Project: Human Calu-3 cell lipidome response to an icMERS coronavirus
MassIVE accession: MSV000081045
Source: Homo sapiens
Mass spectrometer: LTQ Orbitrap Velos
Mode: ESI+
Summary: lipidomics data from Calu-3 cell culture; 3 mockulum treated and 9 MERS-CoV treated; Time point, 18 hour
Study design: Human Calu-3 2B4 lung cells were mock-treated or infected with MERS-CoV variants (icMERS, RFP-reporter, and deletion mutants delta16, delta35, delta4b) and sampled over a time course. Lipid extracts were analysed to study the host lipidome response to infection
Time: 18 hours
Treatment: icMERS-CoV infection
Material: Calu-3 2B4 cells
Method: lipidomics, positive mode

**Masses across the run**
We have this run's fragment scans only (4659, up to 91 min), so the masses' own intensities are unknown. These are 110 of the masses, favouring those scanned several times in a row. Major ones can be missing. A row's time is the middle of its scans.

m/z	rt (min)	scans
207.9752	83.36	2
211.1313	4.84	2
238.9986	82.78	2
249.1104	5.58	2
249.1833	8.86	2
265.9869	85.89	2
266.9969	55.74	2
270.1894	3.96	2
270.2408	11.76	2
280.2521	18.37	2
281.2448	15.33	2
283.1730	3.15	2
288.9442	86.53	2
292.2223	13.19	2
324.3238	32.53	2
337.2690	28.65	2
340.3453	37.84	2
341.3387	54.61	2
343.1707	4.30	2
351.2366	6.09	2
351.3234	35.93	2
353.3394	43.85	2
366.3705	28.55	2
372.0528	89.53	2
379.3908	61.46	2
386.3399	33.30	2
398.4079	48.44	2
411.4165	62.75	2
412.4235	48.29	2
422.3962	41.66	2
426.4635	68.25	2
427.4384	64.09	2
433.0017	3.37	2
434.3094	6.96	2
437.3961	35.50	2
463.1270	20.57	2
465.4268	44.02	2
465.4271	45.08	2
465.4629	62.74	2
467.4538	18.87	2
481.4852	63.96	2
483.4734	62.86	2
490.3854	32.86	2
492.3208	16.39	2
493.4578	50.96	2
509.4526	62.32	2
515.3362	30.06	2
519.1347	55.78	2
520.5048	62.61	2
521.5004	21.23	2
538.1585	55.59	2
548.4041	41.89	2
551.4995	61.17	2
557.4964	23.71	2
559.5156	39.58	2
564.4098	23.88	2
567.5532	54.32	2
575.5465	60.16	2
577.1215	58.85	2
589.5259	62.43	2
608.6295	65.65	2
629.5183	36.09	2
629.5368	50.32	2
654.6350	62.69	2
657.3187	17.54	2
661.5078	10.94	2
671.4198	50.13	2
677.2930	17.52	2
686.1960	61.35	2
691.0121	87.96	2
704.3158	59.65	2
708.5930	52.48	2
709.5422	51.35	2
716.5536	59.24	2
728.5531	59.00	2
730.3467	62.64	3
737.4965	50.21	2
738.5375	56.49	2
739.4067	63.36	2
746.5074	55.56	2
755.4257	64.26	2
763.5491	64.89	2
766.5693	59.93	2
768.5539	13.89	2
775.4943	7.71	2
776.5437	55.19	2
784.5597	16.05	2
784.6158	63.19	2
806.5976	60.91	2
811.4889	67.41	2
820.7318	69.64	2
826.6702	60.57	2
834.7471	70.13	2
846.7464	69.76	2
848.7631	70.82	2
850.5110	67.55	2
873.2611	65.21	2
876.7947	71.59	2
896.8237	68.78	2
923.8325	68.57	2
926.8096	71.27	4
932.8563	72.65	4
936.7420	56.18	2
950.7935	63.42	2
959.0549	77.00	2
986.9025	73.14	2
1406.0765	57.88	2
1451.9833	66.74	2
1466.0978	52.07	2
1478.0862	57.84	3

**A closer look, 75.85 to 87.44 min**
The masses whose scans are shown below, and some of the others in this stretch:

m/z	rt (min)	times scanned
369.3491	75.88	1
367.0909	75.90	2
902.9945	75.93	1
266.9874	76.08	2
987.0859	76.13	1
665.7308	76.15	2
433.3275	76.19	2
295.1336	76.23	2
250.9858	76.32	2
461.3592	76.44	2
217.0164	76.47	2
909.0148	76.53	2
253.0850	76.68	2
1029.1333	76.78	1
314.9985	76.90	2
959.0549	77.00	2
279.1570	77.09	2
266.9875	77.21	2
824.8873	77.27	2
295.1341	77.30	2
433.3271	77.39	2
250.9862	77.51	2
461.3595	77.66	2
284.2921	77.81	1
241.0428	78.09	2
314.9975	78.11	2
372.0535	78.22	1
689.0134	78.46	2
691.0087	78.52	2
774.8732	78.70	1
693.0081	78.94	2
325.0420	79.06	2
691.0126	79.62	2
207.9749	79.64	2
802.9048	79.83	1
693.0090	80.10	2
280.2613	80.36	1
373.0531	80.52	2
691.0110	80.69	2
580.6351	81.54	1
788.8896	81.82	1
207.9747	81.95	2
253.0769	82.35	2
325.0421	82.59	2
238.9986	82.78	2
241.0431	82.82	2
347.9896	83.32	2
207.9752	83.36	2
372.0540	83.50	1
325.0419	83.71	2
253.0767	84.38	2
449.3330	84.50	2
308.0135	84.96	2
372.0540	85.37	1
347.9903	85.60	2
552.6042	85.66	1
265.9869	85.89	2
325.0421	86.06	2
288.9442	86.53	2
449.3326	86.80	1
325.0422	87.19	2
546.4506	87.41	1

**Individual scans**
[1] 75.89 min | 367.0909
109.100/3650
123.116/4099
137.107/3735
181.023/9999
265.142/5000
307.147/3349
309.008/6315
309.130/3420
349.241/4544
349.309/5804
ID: Low-mass fragments fit 137.107 C8H13N2+, 123.116 C9H15+, 109.100 C8H13+.

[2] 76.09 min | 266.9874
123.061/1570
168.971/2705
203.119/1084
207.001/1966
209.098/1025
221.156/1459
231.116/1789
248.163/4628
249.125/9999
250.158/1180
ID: Likely inorganic or metal-containing ion. This scan alone may not settle the call.

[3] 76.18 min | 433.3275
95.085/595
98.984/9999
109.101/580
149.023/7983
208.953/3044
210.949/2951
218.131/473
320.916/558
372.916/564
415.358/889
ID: Best ion formula, uncertain: C27H45O4+.

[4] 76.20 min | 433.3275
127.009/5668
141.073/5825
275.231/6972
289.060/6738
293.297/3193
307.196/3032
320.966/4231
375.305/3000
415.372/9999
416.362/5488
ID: Best ion formula, uncertain: C27H45O4+. This scan alone may not settle the call. Some main peaks are unassigned, so the spectrum may be mixed.

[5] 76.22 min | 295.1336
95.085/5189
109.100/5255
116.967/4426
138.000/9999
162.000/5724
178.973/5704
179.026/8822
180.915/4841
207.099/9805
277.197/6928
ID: Low-mass fragments fit 109.100 C8H13+, 95.085 C7H11+.

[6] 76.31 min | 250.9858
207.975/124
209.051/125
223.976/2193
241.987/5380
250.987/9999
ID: Likely inorganic or metal-containing ion.

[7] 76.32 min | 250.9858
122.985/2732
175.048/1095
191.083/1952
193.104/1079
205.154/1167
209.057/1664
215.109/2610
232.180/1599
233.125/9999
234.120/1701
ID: Likely inorganic or metal-containing ion. This scan alone may not settle the call.

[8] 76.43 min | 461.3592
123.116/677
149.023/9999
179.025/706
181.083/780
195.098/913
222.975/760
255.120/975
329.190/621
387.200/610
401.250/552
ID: Best ion formula, uncertain: C29H49O4+.
Assigned peaks:
149.023: C8H5O3+
123.116: C9H15+
Structure candidates for C29H48O4 [M+H]+, most likely first:
1-O-decyl 2-O-undecyl benzene-1,2-dicarboxylate, CCCCCCCCCCCOC(=O)c1ccccc1C(=O)OCCCCCCCCCC 11%
2-henicosoxycarbonylbenzoic acid, CCCCCCCCCCCCCCCCCCCCCOC(=O)c1ccccc1C(=O)O 4%
none of these 85%

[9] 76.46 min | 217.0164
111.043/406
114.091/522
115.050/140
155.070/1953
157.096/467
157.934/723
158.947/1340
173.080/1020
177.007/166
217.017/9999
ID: Not annotated.

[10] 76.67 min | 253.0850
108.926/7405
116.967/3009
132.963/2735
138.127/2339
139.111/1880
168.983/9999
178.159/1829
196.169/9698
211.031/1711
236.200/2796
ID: Low-mass fragments fit 139.111 C9H15O+.

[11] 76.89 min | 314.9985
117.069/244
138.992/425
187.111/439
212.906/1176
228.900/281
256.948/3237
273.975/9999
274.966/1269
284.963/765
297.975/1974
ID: Likely inorganic or metal-containing ion.

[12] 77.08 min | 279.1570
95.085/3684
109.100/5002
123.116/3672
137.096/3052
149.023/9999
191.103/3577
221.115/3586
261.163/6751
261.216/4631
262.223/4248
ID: The ion is C16H23O4+.

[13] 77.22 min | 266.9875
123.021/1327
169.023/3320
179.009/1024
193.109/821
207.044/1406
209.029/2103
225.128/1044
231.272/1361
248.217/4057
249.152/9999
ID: Likely inorganic or metal-containing ion. This scan alone may not settle the call.

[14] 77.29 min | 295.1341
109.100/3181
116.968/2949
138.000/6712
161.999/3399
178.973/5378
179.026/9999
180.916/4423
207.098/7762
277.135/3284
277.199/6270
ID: Low-mass fragments fit 109.100 C8H13+.

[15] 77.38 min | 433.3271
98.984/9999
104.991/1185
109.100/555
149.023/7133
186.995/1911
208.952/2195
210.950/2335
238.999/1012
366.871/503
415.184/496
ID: Best ion formula, uncertain: C27H45O4+. This scan alone may not settle the call.

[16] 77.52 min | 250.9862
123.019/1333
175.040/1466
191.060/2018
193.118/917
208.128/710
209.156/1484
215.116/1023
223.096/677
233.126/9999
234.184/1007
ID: Likely inorganic or metal-containing ion. This scan alone may not settle the call.

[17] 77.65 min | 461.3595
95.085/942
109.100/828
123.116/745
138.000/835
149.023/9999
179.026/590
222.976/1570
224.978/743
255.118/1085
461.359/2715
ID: C29H49O4+; most likely C29H48O4 as [M+H]+. No structure assigned.
Assigned peaks:
461.359: C29H49O4+ (precursor)
149.023: C8H5O3+
123.116: C9H15+
109.100: C8H13+
95.085: C7H11+
Structure candidates for C29H48O4 [M+H]+, most likely first:
1-O-decyl 2-O-undecyl benzene-1,2-dicarboxylate, CCCCCCCCCCCOC(=O)c1ccccc1C(=O)OCCCCCCCCCC 15%
1-O-decyl 2-O-(9-methyldecyl) benzene-1,2-dicarboxylate, CCCCCCCCCCOC(=O)c1ccccc1C(=O)OCCCCCCCCC(C)C 6%
1-O-hexadecyl 2-O-(3-methylbutyl) benzene-1,2-dicarboxylate, CCCCCCCCCCCCCCCCOC(=O)c1ccccc1C(=O)OCCC(C)C 4%
CCCCCCCCCCCCCCOC(=O)c1ccccc1C(=O)OC(C)CCC(C)C 3%
2-O-(8-methylnonyl) 1-O-undecyl benzene-1,2-dicarboxylate, CCCCCCCCCCCOC(=O)c1ccccc1C(=O)OCCCCCCCC(C)C 3%
none of these 69%

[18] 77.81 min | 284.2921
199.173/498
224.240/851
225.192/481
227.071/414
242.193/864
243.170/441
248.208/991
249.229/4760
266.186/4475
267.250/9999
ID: Best ion formula, uncertain: C18H38NO+. Some main peaks are unassigned, so the spectrum may be mixed.

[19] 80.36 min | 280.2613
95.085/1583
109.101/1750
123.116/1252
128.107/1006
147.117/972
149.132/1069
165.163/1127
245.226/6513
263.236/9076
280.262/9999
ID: Likely the lipid FA 18:2 amide (C18H33NO, [M+H]+).
Assigned peaks:
280.262: C18H34NO+ (precursor)
263.236: C18H31O+
245.226: C18H29+
165.163: C12H21+
149.132: C11H17+
147.117: C11H15+
128.107: C7H14NO+
123.116: C9H15+
109.101: C8H13+
95.085: C7H11+

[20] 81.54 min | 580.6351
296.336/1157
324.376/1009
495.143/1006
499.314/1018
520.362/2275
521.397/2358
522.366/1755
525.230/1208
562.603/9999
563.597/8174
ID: Best ion formula, uncertain: C39H82NO+.

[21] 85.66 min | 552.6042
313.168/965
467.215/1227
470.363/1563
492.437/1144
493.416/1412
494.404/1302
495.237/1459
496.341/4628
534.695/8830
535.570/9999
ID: Best ion formula, uncertain: C37H78NO+.

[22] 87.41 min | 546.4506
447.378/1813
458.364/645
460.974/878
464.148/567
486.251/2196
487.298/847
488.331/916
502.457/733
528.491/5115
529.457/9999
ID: Best ion formula, uncertain: C34H60NO4+. This scan alone may not settle the call. Some main peaks are unassigned, so the spectrum may be mixed.

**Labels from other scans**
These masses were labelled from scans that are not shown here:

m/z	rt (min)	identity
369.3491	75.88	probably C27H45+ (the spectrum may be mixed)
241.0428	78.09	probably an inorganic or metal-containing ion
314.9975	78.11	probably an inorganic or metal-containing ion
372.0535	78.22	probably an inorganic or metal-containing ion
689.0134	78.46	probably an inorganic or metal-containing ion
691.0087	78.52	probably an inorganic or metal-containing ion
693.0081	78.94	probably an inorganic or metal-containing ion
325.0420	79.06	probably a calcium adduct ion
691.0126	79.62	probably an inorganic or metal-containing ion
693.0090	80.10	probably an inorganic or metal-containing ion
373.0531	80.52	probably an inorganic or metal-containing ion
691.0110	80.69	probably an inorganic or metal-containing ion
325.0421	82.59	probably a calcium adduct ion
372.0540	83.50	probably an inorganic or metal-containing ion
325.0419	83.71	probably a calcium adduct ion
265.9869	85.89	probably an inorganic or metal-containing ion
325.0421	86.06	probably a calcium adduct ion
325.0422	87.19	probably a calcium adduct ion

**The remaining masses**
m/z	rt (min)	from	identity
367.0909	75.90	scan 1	unknown
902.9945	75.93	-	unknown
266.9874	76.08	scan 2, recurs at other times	probably an inorganic or metal-containing ion (perhaps background, or a peak's tail)
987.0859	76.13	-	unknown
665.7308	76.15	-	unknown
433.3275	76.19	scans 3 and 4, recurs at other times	tentatively C27H45O4+ (perhaps background, or a peak's tail)
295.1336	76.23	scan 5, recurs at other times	unknown (perhaps background, or a peak's tail)
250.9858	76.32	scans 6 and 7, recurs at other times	probably an inorganic or metal-containing ion (perhaps background, or a peak's tail)
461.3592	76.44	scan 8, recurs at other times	tentatively C29H49O4+ (perhaps background, or a peak's tail)
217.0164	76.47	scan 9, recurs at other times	unknown (perhaps background, or a peak's tail)
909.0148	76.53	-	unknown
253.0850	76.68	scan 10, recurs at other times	unknown (perhaps background, or a peak's tail)
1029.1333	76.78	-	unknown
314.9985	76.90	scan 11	probably an inorganic or metal-containing ion
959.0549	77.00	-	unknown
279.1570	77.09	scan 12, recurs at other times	probably C16H23O4+ (perhaps background, or a peak's tail)
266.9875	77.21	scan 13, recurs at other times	probably an inorganic or metal-containing ion (perhaps background, or a peak's tail)
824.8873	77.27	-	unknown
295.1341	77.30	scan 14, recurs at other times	unknown (perhaps background, or a peak's tail)
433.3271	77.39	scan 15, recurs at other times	tentatively C27H45O4+ (perhaps background, or a peak's tail)
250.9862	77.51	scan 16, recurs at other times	probably an inorganic or metal-containing ion (perhaps background, or a peak's tail)
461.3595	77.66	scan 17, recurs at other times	probably C29H48O4 [M+H]+ (perhaps background, or a peak's tail)
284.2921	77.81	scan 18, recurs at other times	tentatively C18H38NO+ (the spectrum may be mixed) (perhaps background, or a peak's tail)
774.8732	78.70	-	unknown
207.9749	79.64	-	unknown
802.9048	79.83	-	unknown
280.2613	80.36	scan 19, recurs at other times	likely FA 18:2 amide, C18H33NO [M+H]+ (perhaps background, or a peak's tail)
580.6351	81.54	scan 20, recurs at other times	tentatively C39H82NO+ (perhaps background, or a peak's tail)
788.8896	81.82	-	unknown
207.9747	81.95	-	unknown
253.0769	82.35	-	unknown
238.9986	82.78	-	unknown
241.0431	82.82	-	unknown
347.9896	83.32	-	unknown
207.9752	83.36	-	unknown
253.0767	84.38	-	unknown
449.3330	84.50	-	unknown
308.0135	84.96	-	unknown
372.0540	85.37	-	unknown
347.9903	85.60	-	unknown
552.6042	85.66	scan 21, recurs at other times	tentatively C37H78NO+ (perhaps background, or a peak's tail)
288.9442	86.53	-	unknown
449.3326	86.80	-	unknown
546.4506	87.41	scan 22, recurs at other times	tentatively C34H60NO4+ (the spectrum may be mixed) (perhaps background, or a peak's tail)